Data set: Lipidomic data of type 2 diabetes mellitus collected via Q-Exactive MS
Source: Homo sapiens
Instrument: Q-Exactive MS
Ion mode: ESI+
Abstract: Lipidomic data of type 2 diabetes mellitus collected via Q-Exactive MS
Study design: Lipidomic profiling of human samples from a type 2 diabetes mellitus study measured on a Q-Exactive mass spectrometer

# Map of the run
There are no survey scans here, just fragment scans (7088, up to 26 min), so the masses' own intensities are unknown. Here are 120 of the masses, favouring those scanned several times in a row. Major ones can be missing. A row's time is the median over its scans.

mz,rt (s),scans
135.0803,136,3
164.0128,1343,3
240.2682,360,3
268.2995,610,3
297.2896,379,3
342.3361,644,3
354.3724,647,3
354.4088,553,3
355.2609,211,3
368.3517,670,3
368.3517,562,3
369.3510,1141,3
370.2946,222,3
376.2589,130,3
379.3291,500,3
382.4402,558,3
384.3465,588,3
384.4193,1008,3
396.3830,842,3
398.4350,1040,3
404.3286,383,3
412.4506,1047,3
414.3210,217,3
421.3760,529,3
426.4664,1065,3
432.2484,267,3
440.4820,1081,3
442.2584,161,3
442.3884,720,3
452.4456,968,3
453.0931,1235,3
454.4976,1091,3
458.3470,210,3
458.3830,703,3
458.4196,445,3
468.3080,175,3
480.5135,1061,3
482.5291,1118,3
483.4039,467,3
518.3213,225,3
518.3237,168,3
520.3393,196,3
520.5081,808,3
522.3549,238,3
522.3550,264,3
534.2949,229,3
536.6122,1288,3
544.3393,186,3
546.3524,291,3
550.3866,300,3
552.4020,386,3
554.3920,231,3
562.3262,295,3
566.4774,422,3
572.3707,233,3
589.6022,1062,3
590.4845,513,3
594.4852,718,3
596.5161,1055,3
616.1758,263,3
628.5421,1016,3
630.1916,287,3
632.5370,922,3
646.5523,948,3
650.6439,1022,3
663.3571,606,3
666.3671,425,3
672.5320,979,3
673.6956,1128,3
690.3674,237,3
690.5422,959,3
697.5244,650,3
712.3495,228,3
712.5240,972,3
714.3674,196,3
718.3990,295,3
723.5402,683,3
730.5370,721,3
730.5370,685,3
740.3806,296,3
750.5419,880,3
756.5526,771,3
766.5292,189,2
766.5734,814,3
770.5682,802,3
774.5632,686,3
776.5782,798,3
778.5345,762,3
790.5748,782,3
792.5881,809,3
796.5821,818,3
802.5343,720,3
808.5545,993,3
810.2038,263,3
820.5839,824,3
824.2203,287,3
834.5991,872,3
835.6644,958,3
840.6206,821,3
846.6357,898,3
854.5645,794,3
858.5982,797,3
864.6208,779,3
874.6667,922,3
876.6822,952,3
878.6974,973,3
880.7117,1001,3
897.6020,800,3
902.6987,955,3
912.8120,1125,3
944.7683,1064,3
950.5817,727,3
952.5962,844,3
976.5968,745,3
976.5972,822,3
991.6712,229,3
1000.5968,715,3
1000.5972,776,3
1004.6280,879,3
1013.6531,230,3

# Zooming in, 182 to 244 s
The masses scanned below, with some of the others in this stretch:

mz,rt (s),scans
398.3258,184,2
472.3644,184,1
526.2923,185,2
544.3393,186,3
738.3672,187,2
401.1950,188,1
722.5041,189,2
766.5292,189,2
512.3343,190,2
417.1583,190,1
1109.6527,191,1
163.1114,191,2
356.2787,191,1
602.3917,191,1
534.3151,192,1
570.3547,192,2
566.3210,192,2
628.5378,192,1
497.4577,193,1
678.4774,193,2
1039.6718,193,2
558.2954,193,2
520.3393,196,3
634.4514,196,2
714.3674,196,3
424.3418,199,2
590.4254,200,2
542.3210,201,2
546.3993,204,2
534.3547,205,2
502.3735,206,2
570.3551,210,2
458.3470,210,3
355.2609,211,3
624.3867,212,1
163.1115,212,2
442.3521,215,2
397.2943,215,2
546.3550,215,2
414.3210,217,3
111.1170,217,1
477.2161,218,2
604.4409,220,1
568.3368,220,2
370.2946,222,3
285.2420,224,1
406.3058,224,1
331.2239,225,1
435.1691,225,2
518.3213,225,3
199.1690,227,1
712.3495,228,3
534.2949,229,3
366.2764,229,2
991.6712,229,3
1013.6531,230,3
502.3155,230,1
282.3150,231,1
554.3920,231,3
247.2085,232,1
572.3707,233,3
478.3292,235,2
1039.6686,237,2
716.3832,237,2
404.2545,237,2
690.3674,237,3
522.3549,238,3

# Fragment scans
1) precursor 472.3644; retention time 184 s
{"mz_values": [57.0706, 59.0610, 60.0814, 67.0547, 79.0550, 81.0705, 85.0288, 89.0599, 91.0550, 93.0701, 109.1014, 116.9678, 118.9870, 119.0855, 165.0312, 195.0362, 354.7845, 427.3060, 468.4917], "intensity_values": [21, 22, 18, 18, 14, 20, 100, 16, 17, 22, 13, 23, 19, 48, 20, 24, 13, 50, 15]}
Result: [M+H]+ of CAR 19:1;O2, C26H49NO6 (rule-based lipid annotation).
Peak assignments: 57.0706: C4H9+; 60.0814: C3H10N+; 67.0547: C5H7+; 79.0550: C6H7+; 81.0705: C6H9+; 85.0288: C4H5O2+; 91.0550: C7H7+; 93.0701: C7H9+; 109.1014: C8H13+; 119.0855: C9H11+; 427.3060: C24H43O6+ (C2H7N lost)

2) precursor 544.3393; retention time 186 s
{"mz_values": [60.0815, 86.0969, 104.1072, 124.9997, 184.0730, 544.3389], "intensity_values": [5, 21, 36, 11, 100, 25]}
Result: Lipid: LPC 20:4 (C28H50NO7P, [M+H]+). Double-bond position and branching are not determined.
Peak assignments: 60.0815: C3H10N+; 86.0969: C5H12N+; 104.1072: C5H14NO+; 124.9997: C2H6O4P+; 184.0730: C5H15NO4P+; 544.3389: C28H51NO7P+ precursor

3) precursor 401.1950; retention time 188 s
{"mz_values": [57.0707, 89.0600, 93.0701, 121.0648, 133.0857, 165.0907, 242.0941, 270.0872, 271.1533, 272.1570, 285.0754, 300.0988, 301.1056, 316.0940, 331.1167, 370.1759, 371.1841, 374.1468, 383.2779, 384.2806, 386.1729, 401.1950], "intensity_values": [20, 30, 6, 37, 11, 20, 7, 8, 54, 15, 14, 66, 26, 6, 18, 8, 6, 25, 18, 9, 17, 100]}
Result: Schisandrin B, COc1cc2c(c(OC)c1OC)-c1c(cc3c(c1OC)OCO3)CC(C)C(C)C2 or a close isomer (C23H28O6, [M+H]+). Confidence 0.92. Likely class: Tannins.
Candidates for C23H28O6 [M+H]+, with the chance of each: Schisandrin B, COc1cc2c(c(OC)c1OC)-c1c(cc3c(c1OC)OCO3)CC(C)C(C)C2: 0.46; COc1cc2c(c(OC)c1OC)-c1c(cc(OC)c3c1OCO3)CC(C)C(C)C2: 0.07; COc1cc2c(c(OC)c1OC)-c1c(cc3c(c1OC)OCO3)C(C)C(C)(C)C2: 0.05; none of these: 0.42
Peak assignments: 57.0707: C4H9+; 93.0701: C7H9+; 121.0648: C8H9O+; 165.0907: C10H13O2+; 242.0941: C15H14O3+•; 285.0754: C16H13O5+; 300.0988: C17H16O5+•; 386.1729: C22H26O6+•; 401.1950: C23H29O6+ precursor

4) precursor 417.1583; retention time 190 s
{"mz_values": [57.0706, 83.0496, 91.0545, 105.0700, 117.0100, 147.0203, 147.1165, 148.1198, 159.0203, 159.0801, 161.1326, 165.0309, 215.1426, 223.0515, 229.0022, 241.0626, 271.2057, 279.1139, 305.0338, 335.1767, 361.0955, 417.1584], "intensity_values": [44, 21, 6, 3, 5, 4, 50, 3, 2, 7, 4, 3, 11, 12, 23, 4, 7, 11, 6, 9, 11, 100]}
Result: [M+H]+ of C19H30O6P2; a weak lead is CC(C)(C)c1ccc(OP2OCC3(COP(O)OC3)CO2)c(C(C)(C)C)c1 or something close to it. Confidence 0.51.
Candidates for C19H30O6P2 [M+H]+, with the chance of each: CC(C)(C)c1ccc(OP2OCC3(COP(O)OC3)CO2)c(C(C)(C)C)c1: 0.39; none of these: 0.61
Peak assignments: 57.0706: C4H9+; 83.0496: C5H7O+; 91.0545: C7H7+; 105.0700: C8H9+; 147.0203: C5H8O3P+; 147.1165: C11H15+; 159.0203: C6H8O3P+; 159.0801: C11H11O+; 161.1326: C12H17+; 215.1426: C15H19O+; 223.0515: C11H12O3P+; 229.0022: C5H11O6P2+; 279.1139: C15H20O3P+; 305.0338: C11H15O6P2+; 335.1767: C19H28O3P+ (H3O3P lost); 417.1584: C19H31O6P2+ precursor

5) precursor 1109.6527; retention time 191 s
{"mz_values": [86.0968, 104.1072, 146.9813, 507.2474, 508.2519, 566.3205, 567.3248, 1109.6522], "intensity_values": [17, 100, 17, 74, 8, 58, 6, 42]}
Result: Appears at about the same time as scan 2, and together they fit one molecule, C28H50NO7P, as [M+H]+ there and [2M+Na]+ here. That would make the ion C56H100N2NaO14P2+.
Peak assignments: 86.0968: C5H12N+; 104.1072: C5H14NO+; 1109.6522: C56H100N2NaO14P2+ precursor

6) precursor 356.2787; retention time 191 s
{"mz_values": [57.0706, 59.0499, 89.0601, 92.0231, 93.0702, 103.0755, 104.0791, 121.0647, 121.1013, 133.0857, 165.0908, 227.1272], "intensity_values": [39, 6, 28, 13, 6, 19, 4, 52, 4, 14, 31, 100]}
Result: Composition C20H38NO4+; not identified further. Confidence 1.00. Likely class: Benzene and substituted derivatives.
Peak assignments: 57.0706: C4H9+; 59.0499: C3H7O+; 93.0702: C7H9+; 103.0755: C5H11O2+; 121.0647: C8H9O+; 121.1013: C9H13+; 165.0908: C10H13O2+

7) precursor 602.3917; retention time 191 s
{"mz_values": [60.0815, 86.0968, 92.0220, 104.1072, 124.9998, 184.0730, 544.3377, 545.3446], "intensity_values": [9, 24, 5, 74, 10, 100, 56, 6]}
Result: Fragments with one fitting formula: 104.1072 C5H14NO+, 86.0968 C5H12N+. No formula scored well. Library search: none.

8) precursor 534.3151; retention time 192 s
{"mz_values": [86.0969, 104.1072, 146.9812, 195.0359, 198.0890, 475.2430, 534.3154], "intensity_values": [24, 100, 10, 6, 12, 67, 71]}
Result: Tentatively the lipid LPC 16:0;O (C24H50NO8P, [M+Na]+). A better scan would help confirm this. Confidence 0.90.
Peak assignments: 86.0969: C5H12N+; 104.1072: C5H14NO+; 146.9812: C2H5NaO4P+; 475.2430: C21H41NaO8P+ (C3H9N lost); 534.3154: C24H50NNaO8P+ precursor

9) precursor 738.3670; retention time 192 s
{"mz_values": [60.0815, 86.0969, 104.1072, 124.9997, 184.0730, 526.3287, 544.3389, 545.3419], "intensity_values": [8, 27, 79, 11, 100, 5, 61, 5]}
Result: Fragments with one fitting formula: 104.1072 C5H14NO+, 86.0969 C5H12N+. No formula scored well. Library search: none.

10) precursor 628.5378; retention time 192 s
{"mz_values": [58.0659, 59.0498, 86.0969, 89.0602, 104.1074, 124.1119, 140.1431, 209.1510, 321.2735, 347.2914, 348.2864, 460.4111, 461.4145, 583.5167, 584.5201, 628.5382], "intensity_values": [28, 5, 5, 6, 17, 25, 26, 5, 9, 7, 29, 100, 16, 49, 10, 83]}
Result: Precursor loses CH3NO to 583.5167. Fragments with one fitting formula: 140.1431 C9H18N+, 124.1119 C8H14N+, 104.1074 C5H14NO+, 89.0602 C4H9O2+, 86.0969 C5H12N+, 59.0498 C3H7O+. No formula scored well. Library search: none.

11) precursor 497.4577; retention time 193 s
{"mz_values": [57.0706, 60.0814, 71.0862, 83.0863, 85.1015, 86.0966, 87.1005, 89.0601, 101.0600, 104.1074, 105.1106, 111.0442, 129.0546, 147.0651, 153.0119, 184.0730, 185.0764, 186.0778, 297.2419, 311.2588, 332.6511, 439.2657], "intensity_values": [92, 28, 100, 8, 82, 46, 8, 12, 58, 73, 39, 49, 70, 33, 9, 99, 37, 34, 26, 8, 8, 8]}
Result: Fragments with one fitting formula: 129.0546 C6H9O3+, 111.0442 C6H7O2+, 104.1074 C5H14NO+, 101.0600 C5H9O2+, 89.0601 C4H9O2+, 86.0966 C5H12N+, 85.1015 C6H13+, 71.0862 C5H11+, 60.0814 C3H10N+. No formula scored well. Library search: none.

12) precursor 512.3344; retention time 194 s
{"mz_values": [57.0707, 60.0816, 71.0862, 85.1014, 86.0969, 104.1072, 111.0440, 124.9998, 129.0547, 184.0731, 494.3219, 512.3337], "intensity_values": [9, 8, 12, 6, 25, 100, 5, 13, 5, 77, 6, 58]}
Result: Elutes with scan 8, and together they fit one molecule, C24H50NO8P, as [M+Na]+ there and [M+H]+ here. Tentatively the lipid LPC 16:0;O (C24H50NO8P, [M+H]+). Confidence 0.97.
Peak assignments: 57.0707: C4H9+; 60.0816: C3H10N+; 71.0862: C5H11+; 85.1014: C6H13+; 86.0969: C5H12N+; 104.1072: C5H14NO+; 111.0440: C6H7O2+; 124.9998: C2H6O4P+; 129.0547: C6H9O3+; 184.0731: C5H15NO4P+; 512.3337: C24H51NO8P+ precursor

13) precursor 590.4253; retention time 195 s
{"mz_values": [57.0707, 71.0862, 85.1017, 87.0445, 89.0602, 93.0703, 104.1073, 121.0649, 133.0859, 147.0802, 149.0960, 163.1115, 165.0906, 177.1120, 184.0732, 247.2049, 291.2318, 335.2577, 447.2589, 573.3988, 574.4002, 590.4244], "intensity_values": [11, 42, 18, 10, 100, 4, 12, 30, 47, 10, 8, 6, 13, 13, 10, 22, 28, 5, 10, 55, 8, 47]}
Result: Composition C31H60NO9+; not identified further. Confidence 1.00.
Peak assignments: 57.0707: C4H9+; 71.0862: C5H11+; 85.1017: C6H13+; 87.0445: C4H7O2+; 93.0703: C7H9+; 121.0649: C8H9O+; 147.0802: C10H11O+; 149.0960: C10H13O+; 163.1115: C11H15O+; 165.0906: C10H13O2+; 291.2318: C19H31O2+; 447.2589: C22H39O9+; 573.3988: C31H57O9+ (NH3 lost); 590.4244: C31H60NO9+ precursor

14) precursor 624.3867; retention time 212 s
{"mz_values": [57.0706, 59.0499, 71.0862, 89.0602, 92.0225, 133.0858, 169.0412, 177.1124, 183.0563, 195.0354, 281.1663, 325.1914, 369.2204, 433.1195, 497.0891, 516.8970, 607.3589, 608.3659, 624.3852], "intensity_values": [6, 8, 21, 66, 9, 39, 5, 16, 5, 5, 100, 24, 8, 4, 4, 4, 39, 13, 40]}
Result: C29H56N5NaO6P+ fits the precursor's mass; [M+Na]+ of C29H56N5O6P. Structure not assigned.
Peak assignments: 57.0706: C4H9+; 59.0499: C3H7O+; 71.0862: C5H11+; 369.2204: C20H34O4P+; 607.3589: C29H53N4NaO6P+ (NH3 lost); 624.3852: C29H56N5NaO6P+ precursor

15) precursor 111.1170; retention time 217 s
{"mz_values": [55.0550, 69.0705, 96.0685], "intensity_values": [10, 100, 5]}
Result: Composition C8H15+; not identified further. May be an in-source fragment. Confidence 1.00.
Peak assignments: 55.0550: C4H7+ (C4H8 lost); 69.0705: C5H9+ (C3H6 lost)

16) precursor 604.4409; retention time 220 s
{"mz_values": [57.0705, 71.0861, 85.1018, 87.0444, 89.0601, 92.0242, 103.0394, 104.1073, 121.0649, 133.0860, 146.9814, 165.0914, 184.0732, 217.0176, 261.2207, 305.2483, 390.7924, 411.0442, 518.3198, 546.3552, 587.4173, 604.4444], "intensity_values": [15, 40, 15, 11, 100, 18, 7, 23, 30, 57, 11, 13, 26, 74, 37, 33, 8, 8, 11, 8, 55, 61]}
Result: Composition C32H62NO9+; not identified further. Confidence 0.99. Likely class: Phenol ethers.
Peak assignments: 57.0705: C4H9+; 71.0861: C5H11+; 85.1018: C6H13+; 87.0444: C4H7O2+; 103.0394: C4H7O3+; 121.0649: C8H9O+; 165.0914: C10H13O2+; 305.2483: C20H33O2+; 587.4173: C32H59O9+ (NH3 lost); 604.4444: C32H62NO9+ precursor

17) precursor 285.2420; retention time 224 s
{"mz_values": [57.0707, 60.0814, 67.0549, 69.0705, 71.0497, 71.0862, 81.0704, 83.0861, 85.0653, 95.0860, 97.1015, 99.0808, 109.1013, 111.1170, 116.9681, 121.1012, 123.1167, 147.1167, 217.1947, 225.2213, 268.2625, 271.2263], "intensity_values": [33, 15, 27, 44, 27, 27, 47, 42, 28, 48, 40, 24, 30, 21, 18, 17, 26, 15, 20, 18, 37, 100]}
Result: Likely formula C17H32O3 ([M+H]+, ion C17H33O3+). Confidence 0.90.
Candidates for C17H32O3 [M+H]+, with the chance of each: methyl 12-oxohexadecanoate, CCCCC(=O)CCCCCCCCCCC(=O)OC: 0.10; methyl 11-oxohexadecanoate, CCCCCC(=O)CCCCCCCCCC(=O)OC: 0.03; none of these: 0.87
Peak assignments: 57.0707: C4H9+; 67.0549: C5H7+; 69.0705: C5H9+; 71.0497: C4H7O+; 71.0862: C5H11+; 81.0704: C6H9+; 83.0861: C6H11+; 85.0653: C5H9O+; 95.0860: C7H11+; 97.1015: C7H13+; 99.0808: C6H11O+; 109.1013: C8H13+; 111.1170: C8H15+; 121.1012: C9H13+; 123.1167: C9H15+; 147.1167: C11H15+; 217.1947: C16H25+; 225.2213: C15H29O+ (C2H4O2 lost); 271.2263: C16H31O3+ (CH2 lost)

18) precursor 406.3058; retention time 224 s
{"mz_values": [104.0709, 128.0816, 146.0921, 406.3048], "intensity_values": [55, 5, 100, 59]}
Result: Best formula C23H39N3O3 as [M+H]+; not identified further.
Peak assignments: 104.0709: C4H10NO2+; 128.0816: C5H10N3O+; 146.0921: C5H12N3O2+; 406.3048: C23H40N3O3+ precursor

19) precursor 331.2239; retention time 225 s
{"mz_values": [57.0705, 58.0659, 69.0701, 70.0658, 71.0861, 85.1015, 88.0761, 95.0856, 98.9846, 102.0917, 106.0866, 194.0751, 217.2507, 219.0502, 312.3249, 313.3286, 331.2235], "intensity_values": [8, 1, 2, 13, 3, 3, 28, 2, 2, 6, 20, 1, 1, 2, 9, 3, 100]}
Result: Fragments with one fitting formula: 106.0866 C4H12NO2+, 102.0917 C5H12NO+, 95.0856 C7H11+, 88.0761 C4H10NO+, 85.1015 C6H13+, 71.0861 C5H11+, 69.0701 C5H9+, 57.0705 C4H9+. No formula scored well. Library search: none.

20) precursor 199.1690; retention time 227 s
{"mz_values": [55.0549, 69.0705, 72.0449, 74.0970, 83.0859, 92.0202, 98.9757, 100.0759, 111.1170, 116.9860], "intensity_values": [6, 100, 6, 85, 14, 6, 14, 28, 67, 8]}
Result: Likely formula C12H22O2 ([M+H]+, ion C12H23O2+). Confidence 0.95.
Peak assignments: 55.0549: C4H7+; 69.0705: C5H9+; 83.0859: C6H11+; 111.1170: C8H15+ (C4H8O2 lost)

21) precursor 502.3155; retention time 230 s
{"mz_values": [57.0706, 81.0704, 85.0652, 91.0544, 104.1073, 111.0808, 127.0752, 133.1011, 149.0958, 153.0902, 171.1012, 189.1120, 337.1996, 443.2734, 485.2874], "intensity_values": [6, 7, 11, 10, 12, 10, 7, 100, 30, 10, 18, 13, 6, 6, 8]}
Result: Composition C29H44NO6+; not identified further. Confidence 1.00. Likely class: Benzene and substituted derivatives.
Peak assignments: 57.0706: C4H9+; 81.0704: C6H9+; 85.0652: C5H9O+; 91.0544: C7H7+; 111.0808: C7H11O+; 127.0752: C7H11O2+; 133.1011: C10H13+; 149.0958: C10H13O+; 171.1012: C9H15O3+; 189.1120: C9H17O4+

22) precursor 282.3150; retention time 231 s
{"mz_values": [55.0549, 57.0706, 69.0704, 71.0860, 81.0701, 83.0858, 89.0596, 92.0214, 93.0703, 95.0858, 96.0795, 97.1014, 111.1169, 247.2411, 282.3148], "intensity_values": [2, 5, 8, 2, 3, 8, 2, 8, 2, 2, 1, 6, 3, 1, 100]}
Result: Composition C19H40N+; not identified further. Confidence 1.00.
Peak assignments: 55.0549: C4H7+; 57.0706: C4H9+; 69.0704: C5H9+; 71.0860: C5H11+; 81.0701: C6H9+; 83.0858: C6H11+; 95.0858: C7H11+; 97.1014: C7H13+; 111.1169: C8H15+; 282.3148: C19H40N+ precursor

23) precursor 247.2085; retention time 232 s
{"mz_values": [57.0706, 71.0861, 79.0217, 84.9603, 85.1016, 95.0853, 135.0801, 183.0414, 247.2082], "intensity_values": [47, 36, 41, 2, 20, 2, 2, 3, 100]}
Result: Likely formula C14H30OS ([M+H]+, ion C14H31OS+). Confidence 0.97.
Candidates for C14H30OS [M+H]+, with the chance of each: 1-ethylsulfinyldodecane, CCCCCCCCCCCCS(=O)CC: 0.47; none of these: 0.53
Peak assignments: 57.0706: C4H9+; 71.0861: C5H11+; 79.0217: C2H7OS+; 85.1016: C6H13+; 95.0853: C7H11+; 247.2082: C14H31OS+ precursor

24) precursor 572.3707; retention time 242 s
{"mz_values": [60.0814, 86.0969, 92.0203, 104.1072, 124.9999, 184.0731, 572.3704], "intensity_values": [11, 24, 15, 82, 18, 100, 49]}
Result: Lipid LPC 22:4 (C30H54NO7P, [M+H]+); chains and positions are not fixed. Confidence 0.96.
Peak assignments: 60.0814: C3H10N+; 86.0969: C5H12N+; 104.1072: C5H14NO+; 124.9999: C2H6O4P+; 184.0731: C5H15NO4P+; 572.3704: C30H55NO7P+ precursor

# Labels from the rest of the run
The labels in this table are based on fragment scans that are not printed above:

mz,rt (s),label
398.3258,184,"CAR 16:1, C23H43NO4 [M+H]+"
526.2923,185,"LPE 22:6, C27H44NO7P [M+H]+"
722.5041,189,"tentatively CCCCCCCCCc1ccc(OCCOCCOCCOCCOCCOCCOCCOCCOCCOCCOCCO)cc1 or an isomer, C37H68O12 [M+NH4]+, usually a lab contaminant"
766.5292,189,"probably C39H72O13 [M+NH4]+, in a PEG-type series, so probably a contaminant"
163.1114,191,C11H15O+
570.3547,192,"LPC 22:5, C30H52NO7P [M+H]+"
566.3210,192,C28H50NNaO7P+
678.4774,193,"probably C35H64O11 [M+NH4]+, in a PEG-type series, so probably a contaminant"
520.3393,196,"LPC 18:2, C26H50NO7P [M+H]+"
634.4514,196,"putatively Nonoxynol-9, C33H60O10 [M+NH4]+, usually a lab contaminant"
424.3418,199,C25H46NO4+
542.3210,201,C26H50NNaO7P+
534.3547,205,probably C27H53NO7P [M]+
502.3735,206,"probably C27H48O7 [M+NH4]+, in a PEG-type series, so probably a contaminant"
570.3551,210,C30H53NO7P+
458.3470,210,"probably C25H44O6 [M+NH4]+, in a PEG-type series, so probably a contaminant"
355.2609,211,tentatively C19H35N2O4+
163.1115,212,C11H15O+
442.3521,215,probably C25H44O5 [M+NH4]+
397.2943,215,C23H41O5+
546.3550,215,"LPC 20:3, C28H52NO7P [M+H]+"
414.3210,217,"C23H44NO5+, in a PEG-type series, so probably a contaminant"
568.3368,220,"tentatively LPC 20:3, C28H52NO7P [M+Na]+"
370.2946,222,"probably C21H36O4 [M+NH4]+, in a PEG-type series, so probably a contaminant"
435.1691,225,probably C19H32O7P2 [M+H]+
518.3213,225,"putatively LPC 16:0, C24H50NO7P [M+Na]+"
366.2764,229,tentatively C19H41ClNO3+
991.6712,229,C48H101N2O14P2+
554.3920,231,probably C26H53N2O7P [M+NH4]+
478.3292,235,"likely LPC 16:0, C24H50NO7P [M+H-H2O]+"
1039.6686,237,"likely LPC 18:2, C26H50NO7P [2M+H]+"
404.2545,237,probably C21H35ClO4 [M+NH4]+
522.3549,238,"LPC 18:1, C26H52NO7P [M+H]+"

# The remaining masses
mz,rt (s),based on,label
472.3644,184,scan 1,"CAR 19:1;O2, C26H49NO6 [M+H]+"
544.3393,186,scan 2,"LPC 20:4, C28H50NO7P [M+H]+"
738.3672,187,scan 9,unknown
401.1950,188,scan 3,"Schisandrin B or an isomer, C23H28O6 [M+H]+"
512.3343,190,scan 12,"tentatively LPC 16:0;O, C24H50NO8P [M+H]+"
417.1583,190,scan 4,"tentatively CC(C)(C)c1ccc(OP2OCC3(COP(O)OC3)CO2)c(C(C)(C)C)c1 or an isomer, C19H30O6P2 [M+H]+, usually a lab contaminant"
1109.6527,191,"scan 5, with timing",probably [2M+Na]+ of the molecule that gives 544.3393 (LPC 20:4)
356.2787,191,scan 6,C20H38NO4+
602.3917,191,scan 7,unknown
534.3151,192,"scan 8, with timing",probably [M+Na]+ of the molecule that gives 512.3343 (tentatively LPC 16:0;O)
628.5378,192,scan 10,unknown
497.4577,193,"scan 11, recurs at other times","unknown (perhaps background, or a peak's tail)"
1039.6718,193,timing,probably [2M+H]+ of the molecule that gives 520.3393 (LPC 18:2)
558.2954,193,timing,probably [M+K]+ of the molecule that gives 520.3393 (LPC 18:2)
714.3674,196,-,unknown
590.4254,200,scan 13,"C31H60NO9+, in a PEG-type series, so probably a contaminant"
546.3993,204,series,"probably a PEG-type polymer or detergent, one of a series with steps of C2H4O"
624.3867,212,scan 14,probably C29H56N5O6P [M+Na]+
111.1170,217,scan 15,C8H15+
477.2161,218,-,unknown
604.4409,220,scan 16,C32H62NO9+
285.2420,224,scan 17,probably C17H32O3 [M+H]+
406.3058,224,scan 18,probably C23H39N3O3 [M+H]+
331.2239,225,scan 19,unknown
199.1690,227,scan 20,probably C12H22O2 [M+H]+
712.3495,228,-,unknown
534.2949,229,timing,probably [M+K]+ of the molecule that gives 518.3213 (putatively LPC 16:0)
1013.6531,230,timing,probably [2M+Na]+ of the molecule that gives 518.3213 (putatively LPC 16:0)
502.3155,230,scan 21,C29H44NO6+
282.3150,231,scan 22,C19H40N+
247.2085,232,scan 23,probably C14H30OS [M+H]+
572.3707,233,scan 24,"LPC 22:4, C30H54NO7P [M+H]+"
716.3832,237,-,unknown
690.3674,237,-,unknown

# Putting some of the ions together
- At 186 s, 2 masses probably come from one molecule, LPC 20:4 (C28H50NO7P): 544.3393 [M+H]+ and 1109.6527 [2M+Na]+.
- At 190 s, 2 masses probably come from one molecule, tentatively LPC 16:0;O (C24H50NO8P): 512.3343 [M+H]+ and 534.3151 [M+Na]+.
- At 196 s, 3 masses probably come from one molecule, LPC 18:2 (C26H50NO7P): 520.3393 [M+H]+, 558.2954 [M+K]+ and 1039.6718 [2M+H]+.
- At 225 s, 3 masses probably come from one molecule, putatively LPC 16:0 (C24H50NO7P): 518.3213 [M+Na]+, 534.2949 [M+K]+ and 1013.6531 [2M+Na]+.